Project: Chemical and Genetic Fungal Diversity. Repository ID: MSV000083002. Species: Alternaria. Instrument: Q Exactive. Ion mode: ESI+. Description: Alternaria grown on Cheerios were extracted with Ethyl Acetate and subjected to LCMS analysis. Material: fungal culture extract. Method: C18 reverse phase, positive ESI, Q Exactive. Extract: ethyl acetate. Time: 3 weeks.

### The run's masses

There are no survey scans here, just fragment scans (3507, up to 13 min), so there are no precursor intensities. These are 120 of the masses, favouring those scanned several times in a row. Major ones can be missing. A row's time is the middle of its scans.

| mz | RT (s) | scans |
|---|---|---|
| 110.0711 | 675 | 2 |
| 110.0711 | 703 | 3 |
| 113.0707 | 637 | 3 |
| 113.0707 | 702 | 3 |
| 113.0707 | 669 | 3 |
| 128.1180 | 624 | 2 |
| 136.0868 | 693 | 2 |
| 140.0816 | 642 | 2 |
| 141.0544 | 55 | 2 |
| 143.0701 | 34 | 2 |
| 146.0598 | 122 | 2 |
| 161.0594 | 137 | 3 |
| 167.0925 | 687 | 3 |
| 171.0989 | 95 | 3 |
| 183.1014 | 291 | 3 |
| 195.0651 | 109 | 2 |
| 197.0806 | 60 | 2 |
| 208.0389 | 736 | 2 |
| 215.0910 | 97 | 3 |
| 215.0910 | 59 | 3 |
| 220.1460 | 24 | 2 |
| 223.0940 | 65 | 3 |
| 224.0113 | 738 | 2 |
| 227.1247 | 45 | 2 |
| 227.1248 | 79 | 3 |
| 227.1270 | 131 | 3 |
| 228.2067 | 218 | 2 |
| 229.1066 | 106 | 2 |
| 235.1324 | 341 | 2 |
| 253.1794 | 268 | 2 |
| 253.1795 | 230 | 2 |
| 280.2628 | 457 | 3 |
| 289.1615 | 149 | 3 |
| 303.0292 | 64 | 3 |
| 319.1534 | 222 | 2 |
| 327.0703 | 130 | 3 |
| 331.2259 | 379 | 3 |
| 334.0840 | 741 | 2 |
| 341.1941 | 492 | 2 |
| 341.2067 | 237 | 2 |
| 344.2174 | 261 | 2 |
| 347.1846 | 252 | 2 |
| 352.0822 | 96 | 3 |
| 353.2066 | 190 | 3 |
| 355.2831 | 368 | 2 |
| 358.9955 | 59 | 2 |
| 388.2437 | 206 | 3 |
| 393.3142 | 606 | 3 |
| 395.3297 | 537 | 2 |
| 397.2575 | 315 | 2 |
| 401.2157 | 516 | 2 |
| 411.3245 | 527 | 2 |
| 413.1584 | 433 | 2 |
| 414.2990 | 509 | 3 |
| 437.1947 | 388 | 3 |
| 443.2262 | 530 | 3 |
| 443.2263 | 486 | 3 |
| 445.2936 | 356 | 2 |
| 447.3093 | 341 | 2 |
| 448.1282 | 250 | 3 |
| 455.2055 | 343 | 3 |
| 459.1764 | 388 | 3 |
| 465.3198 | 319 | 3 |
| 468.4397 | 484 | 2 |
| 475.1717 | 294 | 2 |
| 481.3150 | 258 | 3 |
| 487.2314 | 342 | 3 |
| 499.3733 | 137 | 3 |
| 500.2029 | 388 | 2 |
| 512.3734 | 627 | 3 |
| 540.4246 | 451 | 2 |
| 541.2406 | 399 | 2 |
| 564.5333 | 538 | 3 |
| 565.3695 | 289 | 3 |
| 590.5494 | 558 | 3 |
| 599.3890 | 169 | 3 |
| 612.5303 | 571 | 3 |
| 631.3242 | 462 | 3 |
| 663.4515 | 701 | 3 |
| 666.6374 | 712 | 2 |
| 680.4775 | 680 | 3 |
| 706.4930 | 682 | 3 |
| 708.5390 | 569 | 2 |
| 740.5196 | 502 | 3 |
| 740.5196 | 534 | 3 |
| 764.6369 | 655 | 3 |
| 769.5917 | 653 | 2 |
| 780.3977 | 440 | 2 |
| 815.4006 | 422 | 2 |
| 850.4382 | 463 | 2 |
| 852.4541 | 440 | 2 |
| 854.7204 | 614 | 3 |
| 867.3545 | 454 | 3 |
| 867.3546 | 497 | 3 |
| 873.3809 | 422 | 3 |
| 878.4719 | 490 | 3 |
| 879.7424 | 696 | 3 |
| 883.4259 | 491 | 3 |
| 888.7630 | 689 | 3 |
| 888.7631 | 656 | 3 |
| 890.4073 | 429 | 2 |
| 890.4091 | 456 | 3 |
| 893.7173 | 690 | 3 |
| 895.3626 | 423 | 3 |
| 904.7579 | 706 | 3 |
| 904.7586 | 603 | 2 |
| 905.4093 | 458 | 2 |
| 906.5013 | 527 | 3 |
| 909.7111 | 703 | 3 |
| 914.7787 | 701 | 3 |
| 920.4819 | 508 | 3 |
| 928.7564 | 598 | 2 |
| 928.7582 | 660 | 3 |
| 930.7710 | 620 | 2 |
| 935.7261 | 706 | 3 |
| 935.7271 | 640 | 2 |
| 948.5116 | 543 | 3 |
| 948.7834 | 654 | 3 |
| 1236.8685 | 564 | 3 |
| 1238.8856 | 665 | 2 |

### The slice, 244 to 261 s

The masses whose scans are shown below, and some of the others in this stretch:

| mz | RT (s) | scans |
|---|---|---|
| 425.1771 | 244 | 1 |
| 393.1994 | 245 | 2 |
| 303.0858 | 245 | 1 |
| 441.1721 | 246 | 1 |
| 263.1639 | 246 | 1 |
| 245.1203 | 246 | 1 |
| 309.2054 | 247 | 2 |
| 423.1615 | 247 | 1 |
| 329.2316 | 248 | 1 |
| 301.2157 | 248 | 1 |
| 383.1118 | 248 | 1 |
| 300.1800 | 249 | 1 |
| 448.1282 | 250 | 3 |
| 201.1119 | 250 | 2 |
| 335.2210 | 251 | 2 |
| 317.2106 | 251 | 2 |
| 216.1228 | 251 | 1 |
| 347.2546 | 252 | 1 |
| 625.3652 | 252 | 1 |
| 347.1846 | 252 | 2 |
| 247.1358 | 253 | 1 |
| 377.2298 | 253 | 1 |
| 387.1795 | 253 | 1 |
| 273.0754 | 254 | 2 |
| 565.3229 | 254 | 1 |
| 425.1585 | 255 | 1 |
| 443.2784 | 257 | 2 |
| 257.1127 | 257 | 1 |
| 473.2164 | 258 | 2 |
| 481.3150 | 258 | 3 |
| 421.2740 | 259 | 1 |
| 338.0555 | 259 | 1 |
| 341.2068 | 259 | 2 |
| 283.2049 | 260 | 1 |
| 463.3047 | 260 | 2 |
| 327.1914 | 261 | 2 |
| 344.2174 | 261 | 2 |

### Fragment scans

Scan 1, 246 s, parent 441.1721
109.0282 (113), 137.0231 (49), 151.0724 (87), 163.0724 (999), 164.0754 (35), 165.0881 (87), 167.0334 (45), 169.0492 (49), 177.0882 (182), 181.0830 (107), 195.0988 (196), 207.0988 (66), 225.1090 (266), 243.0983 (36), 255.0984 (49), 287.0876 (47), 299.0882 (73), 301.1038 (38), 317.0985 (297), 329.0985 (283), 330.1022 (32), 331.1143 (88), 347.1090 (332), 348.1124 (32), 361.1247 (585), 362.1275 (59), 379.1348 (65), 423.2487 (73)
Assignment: By mass alone: 109.0282 C6H5O2+. No formula scored well. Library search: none.

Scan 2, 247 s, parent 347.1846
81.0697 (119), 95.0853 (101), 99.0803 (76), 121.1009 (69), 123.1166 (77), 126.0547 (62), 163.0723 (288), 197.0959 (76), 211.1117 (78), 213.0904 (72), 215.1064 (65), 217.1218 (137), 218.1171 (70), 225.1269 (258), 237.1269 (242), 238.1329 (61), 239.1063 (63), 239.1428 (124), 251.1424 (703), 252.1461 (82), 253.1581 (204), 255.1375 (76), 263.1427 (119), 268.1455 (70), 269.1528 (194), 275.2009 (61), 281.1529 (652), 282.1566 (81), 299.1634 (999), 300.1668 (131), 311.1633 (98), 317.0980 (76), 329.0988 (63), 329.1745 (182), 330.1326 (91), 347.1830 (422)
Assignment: The ion is C20H27O5+. Confidence 0.98.
Fragment ions:
  347.1830 = C20H27O5+ (precursor)
  329.1745 = C20H25O4+
  311.1633 = C20H23O3+
  299.1634 = C19H23O3+
  281.1529 = C19H21O2+
  275.2009 = C18H27O2+
  269.1528 = C18H21O2+
  263.1427 = C19H19O+
  255.1375 = C17H19O2+
  253.1581 = C18H21O+
  251.1424 = C18H19O+
  239.1428 = C17H19O+
  237.1269 = C17H17O+
  225.1269 = C16H17O+
  217.1218 = C14H17O2+
  215.1064 = C14H15O2+
  213.0904 = C14H13O2+
  211.1117 = C15H15O+
  197.0959 = C14H13O+
  123.1166 = C9H15+
  121.1009 = C9H13+
  99.0803 = C6H11O+
  95.0853 = C7H11+
  81.0697 = C6H9+

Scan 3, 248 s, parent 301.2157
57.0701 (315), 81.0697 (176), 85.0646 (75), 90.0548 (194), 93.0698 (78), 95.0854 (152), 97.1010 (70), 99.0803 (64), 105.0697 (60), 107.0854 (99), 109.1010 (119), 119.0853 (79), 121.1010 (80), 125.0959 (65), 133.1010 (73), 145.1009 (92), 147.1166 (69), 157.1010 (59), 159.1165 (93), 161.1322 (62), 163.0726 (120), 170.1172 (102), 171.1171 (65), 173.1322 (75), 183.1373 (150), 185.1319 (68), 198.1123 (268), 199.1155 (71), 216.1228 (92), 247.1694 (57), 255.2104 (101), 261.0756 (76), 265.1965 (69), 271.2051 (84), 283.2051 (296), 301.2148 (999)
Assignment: The ion is C20H29O2+. Confidence 1.00.
Possible structures for C20H30O3 [M+H-H2O]+ (probability):
  CC1=CC(=O)C(O)C(C)=CC(CO)C(C)CC2C=C(C)C2CC1 (14%)
  not listed (86%)
Fragment ions:
  301.2148 = C20H29O2+ (precursor)
  283.2051 = C20H27O+
  271.2051 = C19H27O+
  255.2104 = C19H27+
  247.1694 = C16H23O2+
  185.1319 = C14H17+
  183.1373 = C11H19O2+
  173.1322 = C13H17+
  171.1171 = C13H15+
  161.1322 = C12H17+
  159.1165 = C12H15+
  157.1010 = C12H13+
  147.1166 = C11H15+
  145.1009 = C11H13+
  133.1010 = C10H13+
  125.0959 = C8H13O+
  121.1010 = C9H13+
  119.0853 = C9H11+
  109.1010 = C8H13+
  107.0854 = C8H11+
  105.0697 = C8H9+
  99.0803 = C6H11O+
  97.1010 = C7H13+
  95.0854 = C7H11+
  93.0698 = C7H9+
  85.0646 = C5H9O+
  81.0697 = C6H9+
  57.0701 = C4H9+

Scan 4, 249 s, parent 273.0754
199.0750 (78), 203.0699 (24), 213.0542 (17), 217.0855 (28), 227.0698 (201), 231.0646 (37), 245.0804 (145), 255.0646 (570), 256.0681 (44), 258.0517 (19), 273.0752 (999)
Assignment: The ion is C15H13O5+. Confidence 1.00.
Fragment ions:
  273.0752 = C15H13O5+ (precursor)
  255.0646 = C15H11O4+
  245.0804 = C14H13O4+
  231.0646 = C13H11O4+
  227.0698 = C14H11O3+
  217.0855 = C13H13O3+
  203.0699 = C12H11O3+
  199.0750 = C13H11O2+

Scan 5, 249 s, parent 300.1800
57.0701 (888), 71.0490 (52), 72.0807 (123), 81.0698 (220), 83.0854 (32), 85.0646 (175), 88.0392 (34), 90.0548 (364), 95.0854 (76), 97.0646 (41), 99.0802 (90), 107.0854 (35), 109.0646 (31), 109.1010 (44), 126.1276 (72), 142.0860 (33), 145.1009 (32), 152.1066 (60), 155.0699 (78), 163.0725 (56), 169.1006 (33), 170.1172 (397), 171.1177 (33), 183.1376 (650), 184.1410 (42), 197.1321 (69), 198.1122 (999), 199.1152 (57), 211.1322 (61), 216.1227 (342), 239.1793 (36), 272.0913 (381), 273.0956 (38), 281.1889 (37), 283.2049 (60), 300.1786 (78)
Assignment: The ion is C15H26NO5+. Confidence 0.99. Likely class: Carboxylic acids and derivatives.
Fragment ions:
  300.1786 = C15H26NO5+ (precursor)
  216.1227 = C10H18NO4+
  211.1322 = C12H19O3+
  198.1122 = C10H16NO3+
  183.1376 = C11H19O2+
  170.1172 = C9H16NO2+
  155.0699 = C8H11O3+
  152.1066 = C9H14NO+
  126.1276 = C8H16N+
  109.1010 = C8H13+
  99.0802 = C6H11O+
  97.0646 = C6H9O+
  95.0854 = C7H11+
  90.0548 = C3H8NO2+
  85.0646 = C5H9O+
  81.0698 = C6H9+
  72.0807 = C4H10N+
  71.0490 = C4H7O+
  57.0701 = C4H9+

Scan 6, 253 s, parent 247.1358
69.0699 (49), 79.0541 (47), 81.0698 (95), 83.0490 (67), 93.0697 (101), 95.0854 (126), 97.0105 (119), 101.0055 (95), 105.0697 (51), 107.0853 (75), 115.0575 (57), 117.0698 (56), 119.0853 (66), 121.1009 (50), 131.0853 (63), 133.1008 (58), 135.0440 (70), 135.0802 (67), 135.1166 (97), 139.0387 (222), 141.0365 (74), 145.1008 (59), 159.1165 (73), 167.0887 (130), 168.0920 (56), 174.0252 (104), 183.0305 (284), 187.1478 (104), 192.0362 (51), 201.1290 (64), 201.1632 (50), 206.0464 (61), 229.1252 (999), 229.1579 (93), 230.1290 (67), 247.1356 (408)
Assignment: Best ion formula, uncertain: C12H23O3S+. Confidence 0.79.
Fragment ions:
  247.1356 = C12H23O3S+ (precursor)
  229.1252 = C12H21O2S+
  167.0887 = C10H15S+
  159.1165 = C12H15+
  145.1008 = C11H13+
  135.1166 = C10H15+
  135.0802 = C9H11O+
  133.1008 = C10H13+
  131.0853 = C10H11+
  121.1009 = C9H13+
  119.0853 = C9H11+
  117.0698 = C9H9+
  115.0575 = C6H11S+
  107.0853 = C8H11+
  105.0697 = C8H9+
  101.0055 = C4H5OS+
  97.0105 = C5H5S+
  95.0854 = C7H11+
  93.0697 = C7H9+
  83.0490 = C5H7O+
  81.0698 = C6H9+
  79.0541 = C6H7+
  69.0699 = C5H9+

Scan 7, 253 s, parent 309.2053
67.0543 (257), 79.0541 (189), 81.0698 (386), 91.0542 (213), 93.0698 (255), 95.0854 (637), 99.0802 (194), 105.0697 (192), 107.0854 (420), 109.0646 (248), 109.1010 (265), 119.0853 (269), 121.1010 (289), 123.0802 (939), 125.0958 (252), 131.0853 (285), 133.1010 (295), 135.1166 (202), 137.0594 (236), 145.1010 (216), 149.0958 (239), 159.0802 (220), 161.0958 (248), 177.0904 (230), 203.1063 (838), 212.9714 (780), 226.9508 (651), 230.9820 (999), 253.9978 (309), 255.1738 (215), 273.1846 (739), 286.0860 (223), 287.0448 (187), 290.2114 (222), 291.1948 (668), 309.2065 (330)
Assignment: Best ion formula, uncertain: C18H29O4+. Confidence 0.81.
Fragment ions:
  309.2065 = C18H29O4+ (precursor)
  291.1948 = C18H27O3+
  273.1846 = C18H25O2+
  255.1738 = C18H23O+
  177.0904 = C11H13O2+
  161.0958 = C11H13O+
  159.0802 = C11H11O+
  149.0958 = C10H13O+
  145.1010 = C11H13+
  137.0594 = C8H9O2+
  135.1166 = C10H15+
  133.1010 = C10H13+
  131.0853 = C10H11+
  125.0958 = C8H13O+
  123.0802 = C8H11O+
  121.1010 = C9H13+
  119.0853 = C9H11+
  109.1010 = C8H13+
  109.0646 = C7H9O+
  107.0854 = C8H11+
  105.0697 = C8H9+
  99.0802 = C6H11O+
  95.0854 = C7H11+
  93.0698 = C7H9+
  91.0542 = C7H7+
  81.0698 = C6H9+
  79.0541 = C6H7+
  67.0543 = C5H7+

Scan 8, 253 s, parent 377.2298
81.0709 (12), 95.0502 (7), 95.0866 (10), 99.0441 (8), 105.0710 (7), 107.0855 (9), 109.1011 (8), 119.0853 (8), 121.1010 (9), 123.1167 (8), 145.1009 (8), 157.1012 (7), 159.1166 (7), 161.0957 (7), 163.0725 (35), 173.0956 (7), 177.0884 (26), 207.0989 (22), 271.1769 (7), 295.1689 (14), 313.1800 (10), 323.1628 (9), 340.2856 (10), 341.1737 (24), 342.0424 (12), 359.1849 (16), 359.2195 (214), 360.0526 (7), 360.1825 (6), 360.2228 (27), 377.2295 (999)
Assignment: Best ion formula, uncertain: C20H34NaO5+. Confidence 0.69.
Possible structures for C20H34O5 [M+Na]+ (probability):
  dinoprost, CCCCCC(O)C=CC1C(O)CC(O)C1CC=CCCCC(=O)O (10%)
  6-beta-Prostaglandin I1, CCCCCC(O)C=CC1C(O)CC2OC(CCCCC(=O)O)CC21 (3%)
  not listed (87%)
Fragment ions:
  377.2295 = C20H34NaO5+ (precursor)
  359.2195 = C20H32NaO4+
  207.0989 = C10H16NaO3+
  177.0884 = C9H14NaO2+
  163.0725 = C8H12NaO2+
  121.1010 = C9H13+
  107.0855 = C8H11+

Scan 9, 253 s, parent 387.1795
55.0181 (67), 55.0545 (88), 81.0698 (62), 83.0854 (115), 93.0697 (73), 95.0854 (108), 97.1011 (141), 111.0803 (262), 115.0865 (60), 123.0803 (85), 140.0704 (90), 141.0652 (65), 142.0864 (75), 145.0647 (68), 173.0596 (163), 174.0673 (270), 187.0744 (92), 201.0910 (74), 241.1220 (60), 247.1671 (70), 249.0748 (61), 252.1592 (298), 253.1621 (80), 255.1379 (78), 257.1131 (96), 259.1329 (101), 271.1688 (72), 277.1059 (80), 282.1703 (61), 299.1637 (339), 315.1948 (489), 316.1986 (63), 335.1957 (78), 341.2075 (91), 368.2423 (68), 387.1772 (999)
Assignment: Best ion formula, uncertain: C22H27O6+. Confidence 0.84.
Fragment ions:
  387.1772 = C22H27O6+ (precursor)
  315.1948 = C20H27O3+
  299.1637 = C19H23O3+
  277.1059 = C15H17O5+
  271.1688 = C18H23O2+
  259.1329 = C16H19O3+
  255.1379 = C17H19O2+
  249.0748 = C13H13O5+
  241.1220 = C16H17O2+
  201.0910 = C13H13O2+
  187.0744 = C12H11O2+
  174.0673 = C11H10O2+•
  173.0596 = C11H9O2+
  145.0647 = C10H9O+
  123.0803 = C8H11O+
  111.0803 = C7H11O+
  97.1011 = C7H13+
  95.0854 = C7H11+
  93.0697 = C7H9+
  83.0854 = C6H11+
  81.0698 = C6H9+
  55.0545 = C4H7+
  55.0181 = C3H3O+

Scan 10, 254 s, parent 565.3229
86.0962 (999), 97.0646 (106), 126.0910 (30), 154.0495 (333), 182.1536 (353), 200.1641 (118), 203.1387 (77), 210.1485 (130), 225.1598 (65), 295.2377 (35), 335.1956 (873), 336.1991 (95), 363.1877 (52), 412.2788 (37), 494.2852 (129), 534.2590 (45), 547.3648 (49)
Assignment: Ion C28H45N4O8+, likely [M+H]+ of C28H44N4O8; structure open. Confidence 0.91.
Fragment ions:
  494.2852 = C25H40N3O7+
  363.1877 = C14H27N4O7+
  335.1956 = C18H27N2O4+
  225.1598 = C12H21N2O2+
  210.1485 = C12H20NO2+
  203.1387 = C9H19N2O3+
  200.1641 = C11H22NO2+
  182.1536 = C11H20NO+
  154.0495 = C7H8NO3+
  97.0646 = C6H9O+
  86.0962 = C5H12N+

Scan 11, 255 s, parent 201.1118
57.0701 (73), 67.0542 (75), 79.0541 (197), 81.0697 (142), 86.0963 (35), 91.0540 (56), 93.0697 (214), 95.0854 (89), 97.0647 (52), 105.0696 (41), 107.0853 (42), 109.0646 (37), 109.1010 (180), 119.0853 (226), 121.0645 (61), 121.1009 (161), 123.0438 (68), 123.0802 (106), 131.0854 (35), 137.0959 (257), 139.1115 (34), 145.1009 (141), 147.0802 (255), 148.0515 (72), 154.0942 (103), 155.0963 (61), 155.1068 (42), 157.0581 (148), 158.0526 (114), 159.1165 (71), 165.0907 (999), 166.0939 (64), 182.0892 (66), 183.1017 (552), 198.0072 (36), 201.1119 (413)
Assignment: The ion is C10H17O4+. Confidence 1.00.
Fragment ions:
  201.1119 = C10H17O4+ (precursor)
  183.1017 = C10H15O3+
  165.0907 = C10H13O2+
  155.1068 = C9H15O2+
  147.0802 = C10H11O+
  137.0959 = C9H13O+
  123.0802 = C8H11O+
  123.0438 = C7H7O2+
  121.1009 = C9H13+
  121.0645 = C8H9O+
  119.0853 = C9H11+
  109.1010 = C8H13+
  107.0853 = C8H11+
  105.0696 = C8H9+
  97.0647 = C6H9O+
  95.0854 = C7H11+
  93.0697 = C7H9+
  91.0540 = C7H7+
  81.0697 = C6H9+
  79.0541 = C6H7+
  67.0542 = C5H7+
  57.0701 = C4H9+

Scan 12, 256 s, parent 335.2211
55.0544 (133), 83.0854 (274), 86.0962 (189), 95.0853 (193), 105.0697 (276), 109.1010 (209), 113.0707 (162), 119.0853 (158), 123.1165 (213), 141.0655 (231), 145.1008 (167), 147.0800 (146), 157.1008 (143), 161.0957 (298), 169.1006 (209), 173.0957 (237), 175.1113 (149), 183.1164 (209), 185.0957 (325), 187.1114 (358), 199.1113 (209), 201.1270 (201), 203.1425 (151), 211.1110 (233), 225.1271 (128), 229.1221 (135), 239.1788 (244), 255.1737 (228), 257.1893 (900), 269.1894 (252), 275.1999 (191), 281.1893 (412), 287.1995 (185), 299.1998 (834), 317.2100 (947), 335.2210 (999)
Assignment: The ion is best explained as C20H31O4+.
Fragment ions:
  335.2210 = C20H31O4+ (precursor)
  317.2100 = C20H29O3+
  299.1998 = C20H27O2+
  287.1995 = C19H27O2+
  281.1893 = C20H25O+
  275.1999 = C18H27O2+
  269.1894 = C19H25O+
  257.1893 = C18H25O+
  255.1737 = C18H23O+
  239.1788 = C18H23+
  203.1425 = C14H19O+
  201.1270 = C14H17O+
  187.1114 = C13H15O+
  183.1164 = C14H15+
  175.1113 = C12H15O+
  173.0957 = C12H13O+
  169.1006 = C13H13+
  161.0957 = C11H13O+
  157.1008 = C12H13+
  147.0800 = C10H11O+
  145.1008 = C11H13+
  123.1165 = C9H15+
  119.0853 = C9H11+
  109.1010 = C8H13+
  105.0697 = C8H9+
  95.0853 = C7H11+
  83.0854 = C6H11+
  55.0544 = C4H7+

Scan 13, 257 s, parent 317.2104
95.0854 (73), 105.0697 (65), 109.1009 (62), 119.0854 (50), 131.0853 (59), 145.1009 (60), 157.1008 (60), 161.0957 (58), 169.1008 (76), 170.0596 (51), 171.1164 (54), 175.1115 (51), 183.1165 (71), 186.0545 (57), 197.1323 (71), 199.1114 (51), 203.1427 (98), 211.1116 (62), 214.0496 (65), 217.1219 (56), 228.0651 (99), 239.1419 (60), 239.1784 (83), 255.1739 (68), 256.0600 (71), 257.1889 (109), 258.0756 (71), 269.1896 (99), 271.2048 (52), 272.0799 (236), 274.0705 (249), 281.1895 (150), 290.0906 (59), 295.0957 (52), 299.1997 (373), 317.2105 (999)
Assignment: Ion C20H29O3+, likely [M+H]+ of C20H28O3; structure open. Confidence 0.74.
Possible structures for C20H28O3 [M+H]+ (probability):
  C=C1CCC=C(C)CCC2C(=CC=CC(C)(C)O)C(=O)OCC12 (6%)
  Cyrneine a, CC(C)C1=C2C3=CC=C(C=O)CC(O)C3(C)CCC2(C)C(O)C1 (5%)
  Sarcodonin A, CC(CO)C1=C2C3=CC=C(C=O)CC(O)C3(C)CCC2(C)CC1 (4%)
  not listed (85%)
Fragment ions:
  317.2105 = C20H29O3+ (precursor)
  299.1997 = C20H27O2+
  281.1895 = C20H25O+
  271.2048 = C19H27O+
  269.1896 = C19H25O+
  257.1889 = C18H25O+
  255.1739 = C18H23O+
  239.1784 = C18H23+
  239.1419 = C17H19O+
  217.1219 = C14H17O2+
  203.1427 = C14H19O+
  199.1114 = C14H15O+
  197.1323 = C15H17+
  183.1165 = C14H15+
  175.1115 = C12H15O+
  171.1164 = C13H15+
  169.1008 = C13H13+
  161.0957 = C11H13O+
  157.1008 = C12H13+
  145.1009 = C11H13+
  131.0853 = C10H11+
  119.0854 = C9H11+
  109.1009 = C8H13+
  105.0697 = C8H9+
  95.0854 = C7H11+

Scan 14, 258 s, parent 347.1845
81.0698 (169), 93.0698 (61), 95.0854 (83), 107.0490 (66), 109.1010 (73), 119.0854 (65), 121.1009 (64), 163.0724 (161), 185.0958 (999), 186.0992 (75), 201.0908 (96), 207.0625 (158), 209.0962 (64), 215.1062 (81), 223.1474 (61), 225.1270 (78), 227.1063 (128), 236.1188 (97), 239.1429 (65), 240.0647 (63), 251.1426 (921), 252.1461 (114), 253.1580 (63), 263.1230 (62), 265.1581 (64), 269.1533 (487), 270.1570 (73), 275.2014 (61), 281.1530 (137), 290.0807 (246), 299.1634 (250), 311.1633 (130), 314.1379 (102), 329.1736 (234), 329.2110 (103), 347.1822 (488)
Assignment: Ion C20H27O5+, likely [M+H]+ of C20H26O5; structure open. Confidence 0.85.
Fragment ions:
  347.1822 = C20H27O5+ (precursor)
  329.1736 = C20H25O4+
  311.1633 = C20H23O3+
  299.1634 = C19H23O3+
  281.1530 = C19H21O2+
  269.1533 = C18H21O2+
  265.1581 = C19H21O+
  253.1580 = C18H21O+
  251.1426 = C18H19O+
  239.1429 = C17H19O+
  227.1063 = C15H15O2+
  225.1270 = C16H17O+
  223.1474 = C17H19+
  215.1062 = C14H15O2+
  201.0908 = C13H13O2+
  185.0958 = C13H13O+
  121.1009 = C9H13+
  119.0854 = C9H11+
  109.1010 = C8H13+
  107.0490 = C7H7O+
  95.0854 = C7H11+
  93.0698 = C7H9+
  81.0698 = C6H9+

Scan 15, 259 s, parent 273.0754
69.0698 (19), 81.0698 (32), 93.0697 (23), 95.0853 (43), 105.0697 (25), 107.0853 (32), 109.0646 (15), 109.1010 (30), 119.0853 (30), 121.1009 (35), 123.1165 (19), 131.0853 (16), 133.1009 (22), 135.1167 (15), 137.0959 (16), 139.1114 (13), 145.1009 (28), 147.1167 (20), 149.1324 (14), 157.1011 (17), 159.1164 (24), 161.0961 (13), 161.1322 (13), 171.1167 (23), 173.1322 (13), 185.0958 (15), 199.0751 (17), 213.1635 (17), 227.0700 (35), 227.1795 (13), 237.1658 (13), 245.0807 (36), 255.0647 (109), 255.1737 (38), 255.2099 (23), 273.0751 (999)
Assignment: Ion C15H13O5+, likely [M+H]+ of C15H12O5; structure open.

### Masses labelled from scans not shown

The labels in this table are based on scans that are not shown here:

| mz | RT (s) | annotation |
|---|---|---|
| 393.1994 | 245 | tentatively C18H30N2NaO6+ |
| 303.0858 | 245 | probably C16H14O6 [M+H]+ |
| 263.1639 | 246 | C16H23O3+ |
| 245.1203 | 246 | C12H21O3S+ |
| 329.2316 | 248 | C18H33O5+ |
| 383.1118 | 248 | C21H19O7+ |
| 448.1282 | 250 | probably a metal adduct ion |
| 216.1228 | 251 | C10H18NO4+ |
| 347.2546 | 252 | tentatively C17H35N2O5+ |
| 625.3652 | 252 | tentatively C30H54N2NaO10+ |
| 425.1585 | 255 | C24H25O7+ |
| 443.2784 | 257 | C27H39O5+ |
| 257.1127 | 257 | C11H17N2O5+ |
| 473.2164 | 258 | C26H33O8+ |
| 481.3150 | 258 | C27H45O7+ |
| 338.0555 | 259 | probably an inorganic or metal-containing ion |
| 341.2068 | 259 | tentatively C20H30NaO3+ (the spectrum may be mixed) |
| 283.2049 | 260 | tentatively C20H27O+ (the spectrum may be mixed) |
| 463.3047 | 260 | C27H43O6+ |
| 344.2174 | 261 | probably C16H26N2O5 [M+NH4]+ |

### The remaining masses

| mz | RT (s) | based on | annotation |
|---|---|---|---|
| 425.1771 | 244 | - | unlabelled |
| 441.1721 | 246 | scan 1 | unlabelled |
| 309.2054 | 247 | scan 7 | tentatively C18H29O4+ |
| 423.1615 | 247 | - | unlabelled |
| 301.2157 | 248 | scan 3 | C20H29O2+ |
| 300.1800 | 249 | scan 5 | C15H26NO5+ |
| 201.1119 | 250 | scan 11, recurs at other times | C10H17O4+ (perhaps background, or a peak's tail) |
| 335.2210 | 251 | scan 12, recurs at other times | C20H31O4+ (perhaps background, or a peak's tail) |
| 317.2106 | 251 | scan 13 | probably C20H28O3 [M+H]+ |
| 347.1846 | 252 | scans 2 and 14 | probably C20H26O5 [M+H]+ |
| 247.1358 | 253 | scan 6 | tentatively C12H23O3S+ |
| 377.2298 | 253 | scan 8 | tentatively C20H34NaO5+ |
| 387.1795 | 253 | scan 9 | tentatively C22H27O6+ |
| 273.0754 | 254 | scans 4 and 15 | probably C15H12O5 [M+H]+ |
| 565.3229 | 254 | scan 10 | probably C28H44N4O8 [M+H]+ |
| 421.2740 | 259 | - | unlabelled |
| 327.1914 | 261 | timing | probably [M+H]+ of the molecule that gives 344.2174 (C16H26N2O5) |

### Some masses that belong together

- At 261 s, 2 masses probably come from one molecule, C16H26N2O5: 344.2174 [M+NH4]+ and 327.1914 [M+H]+.